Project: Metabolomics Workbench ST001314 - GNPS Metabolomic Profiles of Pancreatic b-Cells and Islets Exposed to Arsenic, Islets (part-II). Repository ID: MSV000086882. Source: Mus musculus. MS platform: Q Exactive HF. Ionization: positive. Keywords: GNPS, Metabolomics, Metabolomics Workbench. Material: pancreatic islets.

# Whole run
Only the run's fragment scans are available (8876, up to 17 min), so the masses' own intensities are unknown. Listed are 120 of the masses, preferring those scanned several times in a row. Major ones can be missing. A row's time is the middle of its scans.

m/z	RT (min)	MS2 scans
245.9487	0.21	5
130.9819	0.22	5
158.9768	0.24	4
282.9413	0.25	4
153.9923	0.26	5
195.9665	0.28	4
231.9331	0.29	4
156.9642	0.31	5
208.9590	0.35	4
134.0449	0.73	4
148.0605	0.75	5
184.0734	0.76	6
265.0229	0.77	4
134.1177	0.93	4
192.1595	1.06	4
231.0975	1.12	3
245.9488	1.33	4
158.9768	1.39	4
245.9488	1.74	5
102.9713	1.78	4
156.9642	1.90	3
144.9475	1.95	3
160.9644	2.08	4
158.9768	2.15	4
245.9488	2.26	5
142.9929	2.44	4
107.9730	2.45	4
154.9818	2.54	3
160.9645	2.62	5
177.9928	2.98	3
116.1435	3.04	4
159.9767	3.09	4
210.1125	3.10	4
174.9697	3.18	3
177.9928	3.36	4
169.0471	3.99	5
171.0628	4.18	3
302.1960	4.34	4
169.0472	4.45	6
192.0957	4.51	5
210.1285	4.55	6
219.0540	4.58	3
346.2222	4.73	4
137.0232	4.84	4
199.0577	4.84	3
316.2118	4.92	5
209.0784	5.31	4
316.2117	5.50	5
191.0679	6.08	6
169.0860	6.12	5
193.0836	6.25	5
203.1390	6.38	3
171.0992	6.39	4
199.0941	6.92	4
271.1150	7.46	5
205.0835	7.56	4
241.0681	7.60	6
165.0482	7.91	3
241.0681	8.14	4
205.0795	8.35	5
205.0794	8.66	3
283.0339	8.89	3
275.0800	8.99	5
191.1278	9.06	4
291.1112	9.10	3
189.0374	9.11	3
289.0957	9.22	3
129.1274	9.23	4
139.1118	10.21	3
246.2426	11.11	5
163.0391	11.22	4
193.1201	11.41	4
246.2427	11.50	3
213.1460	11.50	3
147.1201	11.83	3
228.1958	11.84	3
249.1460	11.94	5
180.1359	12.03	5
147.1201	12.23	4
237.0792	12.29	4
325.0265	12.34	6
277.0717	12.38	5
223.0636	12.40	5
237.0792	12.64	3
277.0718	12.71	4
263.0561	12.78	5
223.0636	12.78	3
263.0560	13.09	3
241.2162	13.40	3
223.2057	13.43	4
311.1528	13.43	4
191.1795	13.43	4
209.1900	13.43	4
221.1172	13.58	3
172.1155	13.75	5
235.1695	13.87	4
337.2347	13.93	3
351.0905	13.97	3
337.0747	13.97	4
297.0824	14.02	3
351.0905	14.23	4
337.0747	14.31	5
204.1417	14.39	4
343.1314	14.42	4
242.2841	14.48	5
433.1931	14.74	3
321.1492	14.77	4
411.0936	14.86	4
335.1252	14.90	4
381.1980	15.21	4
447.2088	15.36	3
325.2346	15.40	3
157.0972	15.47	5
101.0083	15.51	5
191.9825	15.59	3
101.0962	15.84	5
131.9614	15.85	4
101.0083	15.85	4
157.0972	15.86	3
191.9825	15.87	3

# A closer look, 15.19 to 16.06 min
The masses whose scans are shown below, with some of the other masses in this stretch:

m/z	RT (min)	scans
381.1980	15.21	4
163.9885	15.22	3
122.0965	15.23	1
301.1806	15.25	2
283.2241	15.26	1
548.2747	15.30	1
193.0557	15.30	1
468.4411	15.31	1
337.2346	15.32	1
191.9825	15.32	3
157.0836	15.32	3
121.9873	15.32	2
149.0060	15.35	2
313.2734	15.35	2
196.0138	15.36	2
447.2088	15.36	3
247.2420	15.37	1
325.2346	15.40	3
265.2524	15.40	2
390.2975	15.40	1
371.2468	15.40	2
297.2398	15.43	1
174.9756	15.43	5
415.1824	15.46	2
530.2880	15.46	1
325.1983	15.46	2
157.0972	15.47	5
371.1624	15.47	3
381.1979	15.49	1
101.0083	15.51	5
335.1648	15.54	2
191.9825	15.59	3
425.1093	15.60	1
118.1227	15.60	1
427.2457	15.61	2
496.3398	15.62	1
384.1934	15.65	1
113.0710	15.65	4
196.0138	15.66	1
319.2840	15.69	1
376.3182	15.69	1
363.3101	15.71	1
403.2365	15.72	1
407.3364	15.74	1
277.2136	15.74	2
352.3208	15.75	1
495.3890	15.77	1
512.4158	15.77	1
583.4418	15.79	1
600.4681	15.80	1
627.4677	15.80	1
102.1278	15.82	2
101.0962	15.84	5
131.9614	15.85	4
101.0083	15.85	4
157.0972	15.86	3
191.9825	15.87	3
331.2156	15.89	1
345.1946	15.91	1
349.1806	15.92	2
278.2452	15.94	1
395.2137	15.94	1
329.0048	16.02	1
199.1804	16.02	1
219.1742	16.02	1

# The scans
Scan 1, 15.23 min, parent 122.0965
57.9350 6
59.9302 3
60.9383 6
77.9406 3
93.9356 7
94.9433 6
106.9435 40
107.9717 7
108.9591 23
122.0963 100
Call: Tentative composition C8H12N+. This spectrum alone may not be enough to confirm it.

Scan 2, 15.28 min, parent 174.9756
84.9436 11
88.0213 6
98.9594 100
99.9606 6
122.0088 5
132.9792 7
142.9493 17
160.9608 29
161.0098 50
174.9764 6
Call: Reads as inorganic or metal-containing ion. Estimated probability 0.80.

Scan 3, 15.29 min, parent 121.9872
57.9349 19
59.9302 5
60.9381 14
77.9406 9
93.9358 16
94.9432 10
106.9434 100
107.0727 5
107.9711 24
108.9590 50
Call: Reads as inorganic or metal-containing ion. Estimated probability 0.80.

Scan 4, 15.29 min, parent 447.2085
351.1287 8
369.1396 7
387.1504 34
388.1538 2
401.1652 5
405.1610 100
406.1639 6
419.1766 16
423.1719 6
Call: Losses from the precursor: C2H4 to 419.1766, C3H6 to 405.1610. Tentative formulas, best first: C28H32O3P+, score 0.10.

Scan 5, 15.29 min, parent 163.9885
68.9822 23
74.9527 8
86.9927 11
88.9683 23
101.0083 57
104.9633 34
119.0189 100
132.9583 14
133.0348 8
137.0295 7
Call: Reads as inorganic or metal-containing ion. Estimated probability 0.80.

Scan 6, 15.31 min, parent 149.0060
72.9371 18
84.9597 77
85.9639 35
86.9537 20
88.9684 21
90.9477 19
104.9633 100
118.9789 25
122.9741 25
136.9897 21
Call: Reads as inorganic or metal-containing ion. Estimated probability 0.80.

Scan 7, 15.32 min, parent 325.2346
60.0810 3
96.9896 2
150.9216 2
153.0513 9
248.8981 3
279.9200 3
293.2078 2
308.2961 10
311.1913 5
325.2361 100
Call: Losses from the precursor: CH4O to 293.2078.

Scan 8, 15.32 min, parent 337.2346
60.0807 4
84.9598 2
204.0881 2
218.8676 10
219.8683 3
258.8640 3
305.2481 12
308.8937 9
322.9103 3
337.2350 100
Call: No annotation.

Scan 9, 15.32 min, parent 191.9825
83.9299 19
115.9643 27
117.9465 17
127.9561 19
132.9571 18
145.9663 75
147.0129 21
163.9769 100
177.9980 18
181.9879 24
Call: Reads as inorganic or metal-containing ion. Estimated probability 0.80.

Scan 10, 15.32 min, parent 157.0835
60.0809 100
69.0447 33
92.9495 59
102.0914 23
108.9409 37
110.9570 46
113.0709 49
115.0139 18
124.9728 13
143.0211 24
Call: Unknown.

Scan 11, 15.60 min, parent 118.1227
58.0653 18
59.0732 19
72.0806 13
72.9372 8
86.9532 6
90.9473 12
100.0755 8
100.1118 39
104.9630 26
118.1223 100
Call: Peaks explained: 100.1118 C6H14N+, 72.0806 C4H10N+, 58.0653 C3H8N+. The ion is C6H16NO+. Estimated probability 1.00. Class: Organonitrogen compounds.
Ranked candidates for C6H15NO [M+H]+:
- N,N-Diethylethanolamine, CCN(CC)CCO: 38%
- none of these: 62%

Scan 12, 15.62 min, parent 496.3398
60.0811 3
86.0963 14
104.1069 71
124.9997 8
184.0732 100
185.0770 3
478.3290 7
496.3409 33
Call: Fragments: 184.0732 C5H15NO4P+, 104.1069 C5H14NO+, 86.0963 C5H12N+. [M+H]+ of LPC 16:0, C24H50NO7P (rule-based lipid annotation).

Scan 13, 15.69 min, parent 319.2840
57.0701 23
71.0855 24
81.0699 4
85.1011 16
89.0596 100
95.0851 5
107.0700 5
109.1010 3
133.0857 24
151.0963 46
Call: Neutral formula C18H38O4 ([M+H]+); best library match Triethylene Glycol Monododecyl Ether, SMILES CCCCCCCCCCCCOCCOCCOCCO. The spectrum does not place double bonds or branches.

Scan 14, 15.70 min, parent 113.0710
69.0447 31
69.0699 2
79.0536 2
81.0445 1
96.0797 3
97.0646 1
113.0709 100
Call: The ion is C5H9N2O+. May be an in-source fragment. Estimated probability 1.00.

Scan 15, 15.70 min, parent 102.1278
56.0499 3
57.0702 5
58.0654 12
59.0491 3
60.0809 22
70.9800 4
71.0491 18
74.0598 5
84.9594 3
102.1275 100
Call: Assigned product ions: 60.0809 C3H10N+, 58.0654 C3H8N+. The ion is C6H16N+. Estimated probability 1.00.

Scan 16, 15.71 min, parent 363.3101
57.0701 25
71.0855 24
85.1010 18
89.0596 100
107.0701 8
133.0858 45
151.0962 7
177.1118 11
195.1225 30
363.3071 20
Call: Assigned product ions: 195.1225 C8H19O5+, 71.0855 C5H11+, 57.0701 C4H9+. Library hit: 3,6,9,12-Tetraoxatetracosan-1-ol; C20H42O5; [M+H]+; CCCCCCCCCCCCOCCOCCOCCOCCO. The spectrum does not place double bonds or branches.

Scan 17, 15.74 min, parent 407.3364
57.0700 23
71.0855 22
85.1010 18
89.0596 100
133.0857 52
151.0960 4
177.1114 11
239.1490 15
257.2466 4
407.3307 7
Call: Fragments: 239.1490 C10H23O6+, 151.0960 C6H15O4+, 85.1010 C6H13+, 71.0855 C5H11+, 57.0700 C4H9+. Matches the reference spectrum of Laureth-5. Formula C22H46O6, ion [M+H]+, structure OCCOCCOCCOCCOCCOCCCCCCCCCCCC. Chain, branch and double-bond positions are not determined.

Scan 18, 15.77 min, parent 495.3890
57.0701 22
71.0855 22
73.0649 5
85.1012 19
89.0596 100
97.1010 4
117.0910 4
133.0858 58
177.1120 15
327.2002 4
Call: Assigned product ions: 133.0858 C6H13O3+, 89.0596 C4H9O2+. The ion is C26H55O8+. Estimated probability 0.99. Class: Organooxygen compounds.

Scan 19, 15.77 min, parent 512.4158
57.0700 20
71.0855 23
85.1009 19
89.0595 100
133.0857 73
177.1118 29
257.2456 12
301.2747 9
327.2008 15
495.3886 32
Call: Losses from the precursor: NH3 to 495.3886. Fragment formulas: 495.3886 C26H55O8+, 133.0857 C6H13O3+, 89.0595 C4H9O2+. [M+NH4]+ of C26H54O8; a weak lead is Dodecylheptaglycol, CCCCCCCCCCCCOCCOCCOCCOCCOCCOCCOCCO or something close to it. Estimated probability 0.69. Class: Organooxygen compounds.

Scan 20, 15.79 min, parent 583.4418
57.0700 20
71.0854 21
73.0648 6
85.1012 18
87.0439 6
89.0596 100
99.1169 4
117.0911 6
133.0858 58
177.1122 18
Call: Fragments: 133.0858 C6H13O3+, 89.0596 C4H9O2+, 71.0854 C5H11+. [M+H]+ of C30H62O10; probably Polidocanol, CCCCCCCCCCCCOCCOCCOCCOCCOCCOCCOCCOCCOCCO or a near isomer. Estimated probability 0.86. Class: Organooxygen compounds.

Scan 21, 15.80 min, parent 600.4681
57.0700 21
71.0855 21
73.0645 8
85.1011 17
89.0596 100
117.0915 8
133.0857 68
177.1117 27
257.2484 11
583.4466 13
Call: Appears at about the same time as scan 20, and together they fit one molecule, C30H62O10, as [M+H]+ there and [M+NH4]+ here. Assigned ions: 133.0857 C6H13O3+, 89.0596 C4H9O2+. Polidocanol, C30H62O10, [M+NH4]+, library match (level 2). SMILES CCCCCCCCCCCCOCCOCCOCCOCCOCCOCCOCCOCCOCCO The spectrum does not place double bonds or branches. Class: Organic oxygen compounds / Organooxygen compounds.

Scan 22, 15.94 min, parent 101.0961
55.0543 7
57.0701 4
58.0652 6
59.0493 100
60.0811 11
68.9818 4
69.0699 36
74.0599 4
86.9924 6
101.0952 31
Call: Peaks explained: 69.0699 C5H9+, 59.0493 C3H7O+, 55.0543 C4H7+. The ion is C6H13O+. Estimated probability 1.00. Class: Organooxygen compounds.

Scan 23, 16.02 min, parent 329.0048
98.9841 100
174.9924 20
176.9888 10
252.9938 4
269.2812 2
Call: Tentative formulas, best first: C6H11N4O8P2+, score 0.10.

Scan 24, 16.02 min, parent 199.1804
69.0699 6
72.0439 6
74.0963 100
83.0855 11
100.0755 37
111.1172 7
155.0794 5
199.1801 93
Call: Fragment formulas: 100.0755 C5H10NO+, 83.0855 C6H11+, 74.0963 C4H12N+. Likely formula C11H22N2O ([M+H]+, ion C11H23N2O+). Estimated probability 0.96. Class: Organic carbonic acids and derivatives.
Ranked candidates for C11H22N2O [M+H]+:
- 3-cyclohexyl-1,1-diethylurea, CCN(CC)C(=O)NC1CCCCC1: 20%
- none of these: 80%

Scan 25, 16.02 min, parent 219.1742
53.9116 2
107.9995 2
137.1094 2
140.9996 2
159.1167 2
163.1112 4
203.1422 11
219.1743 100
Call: Peaks explained: 203.1422 C14H19O+, 163.1112 C11H15O+. The ion is C15H23O+. Estimated probability 0.98.

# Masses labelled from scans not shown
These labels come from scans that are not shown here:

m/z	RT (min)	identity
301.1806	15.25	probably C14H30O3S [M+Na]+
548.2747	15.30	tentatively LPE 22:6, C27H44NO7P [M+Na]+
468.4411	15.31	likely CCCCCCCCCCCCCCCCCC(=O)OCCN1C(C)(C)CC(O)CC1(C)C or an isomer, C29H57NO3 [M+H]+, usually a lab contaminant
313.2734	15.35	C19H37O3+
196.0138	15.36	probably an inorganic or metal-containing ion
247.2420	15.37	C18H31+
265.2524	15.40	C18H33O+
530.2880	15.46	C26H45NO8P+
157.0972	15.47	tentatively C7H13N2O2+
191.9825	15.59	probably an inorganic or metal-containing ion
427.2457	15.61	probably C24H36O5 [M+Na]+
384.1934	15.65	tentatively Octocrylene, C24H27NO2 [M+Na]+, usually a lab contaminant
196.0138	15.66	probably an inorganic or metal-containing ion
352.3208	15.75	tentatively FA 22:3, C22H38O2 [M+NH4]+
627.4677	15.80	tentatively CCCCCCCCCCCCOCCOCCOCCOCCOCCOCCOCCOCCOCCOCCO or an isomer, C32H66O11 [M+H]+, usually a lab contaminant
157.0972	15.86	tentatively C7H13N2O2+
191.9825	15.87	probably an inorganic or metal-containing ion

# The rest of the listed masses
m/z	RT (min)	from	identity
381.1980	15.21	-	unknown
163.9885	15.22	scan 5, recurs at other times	probably an inorganic or metal-containing ion (perhaps background, or a peak's tail)
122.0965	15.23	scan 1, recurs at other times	tentatively C8H12N+ (perhaps background, or a peak's tail)
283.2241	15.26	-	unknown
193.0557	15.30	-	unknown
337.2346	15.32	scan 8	unknown
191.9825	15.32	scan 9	probably an inorganic or metal-containing ion
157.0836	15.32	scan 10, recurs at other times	unknown (perhaps background, or a peak's tail)
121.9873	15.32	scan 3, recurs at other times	probably an inorganic or metal-containing ion (perhaps background, or a peak's tail)
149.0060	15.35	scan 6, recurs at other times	probably an inorganic or metal-containing ion (perhaps background, or a peak's tail)
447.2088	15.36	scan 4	unknown
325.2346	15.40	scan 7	unknown
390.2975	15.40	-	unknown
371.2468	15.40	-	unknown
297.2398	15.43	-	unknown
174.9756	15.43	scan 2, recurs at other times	probably an inorganic or metal-containing ion (perhaps background, or a peak's tail)
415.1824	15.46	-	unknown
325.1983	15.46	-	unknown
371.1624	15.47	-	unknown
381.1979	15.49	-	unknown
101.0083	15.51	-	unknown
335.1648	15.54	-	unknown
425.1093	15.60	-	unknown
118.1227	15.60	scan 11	C6H16NO+
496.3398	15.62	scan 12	LPC 16:0, C24H50NO7P [M+H]+
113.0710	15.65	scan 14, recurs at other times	C5H9N2O+ (perhaps background, or a peak's tail)
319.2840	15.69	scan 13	putatively Triethylene Glycol Monododecyl Ether or an isomer, C18H38O4 [M+H]+, usually a lab contaminant
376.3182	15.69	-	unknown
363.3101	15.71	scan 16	putatively 3,6,9,12-Tetraoxatetracosan-1-ol or an isomer, C20H42O5 [M+H]+, usually a lab contaminant
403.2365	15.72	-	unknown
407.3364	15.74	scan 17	putatively Laureth-5 or an isomer, C22H46O6 [M+H]+, usually a lab contaminant
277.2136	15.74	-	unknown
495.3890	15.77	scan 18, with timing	probably [M+H]+ of the molecule that gives 512.4158 (tentatively Dodecylheptaglycol or an isomer), usually a lab contaminant
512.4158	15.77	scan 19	tentatively Dodecylheptaglycol or an isomer, C26H54O8 [M+NH4]+, usually a lab contaminant
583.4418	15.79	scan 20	likely Polidocanol or an isomer, C30H62O10 [M+H]+, usually a lab contaminant
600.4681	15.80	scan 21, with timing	probably [M+NH4]+ of the molecule that gives 583.4418 (likely Polidocanol or an isomer), usually a lab contaminant
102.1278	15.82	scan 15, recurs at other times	C6H16N+ (perhaps background, or a peak's tail)
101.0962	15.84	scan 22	C6H13O+
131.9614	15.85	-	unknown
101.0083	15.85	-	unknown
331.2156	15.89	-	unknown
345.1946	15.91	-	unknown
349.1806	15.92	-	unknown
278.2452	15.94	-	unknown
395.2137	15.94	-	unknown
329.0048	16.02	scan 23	unknown
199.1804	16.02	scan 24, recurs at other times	probably C11H22N2O [M+H]+ (perhaps background, or a peak's tail)
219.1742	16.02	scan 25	C15H23O+

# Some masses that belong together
- At 15.77 min, 2 masses probably come from one molecule, tentatively Dodecylheptaglycol or an isomer (C26H54O8), usually a lab contaminant: 512.4158 [M+NH4]+ and 495.3890 [M+H]+.
- At 15.79 min, 2 masses probably come from one molecule, likely Polidocanol or an isomer (C30H62O10), usually a lab contaminant: 583.4418 [M+H]+ and 600.4681 [M+NH4]+.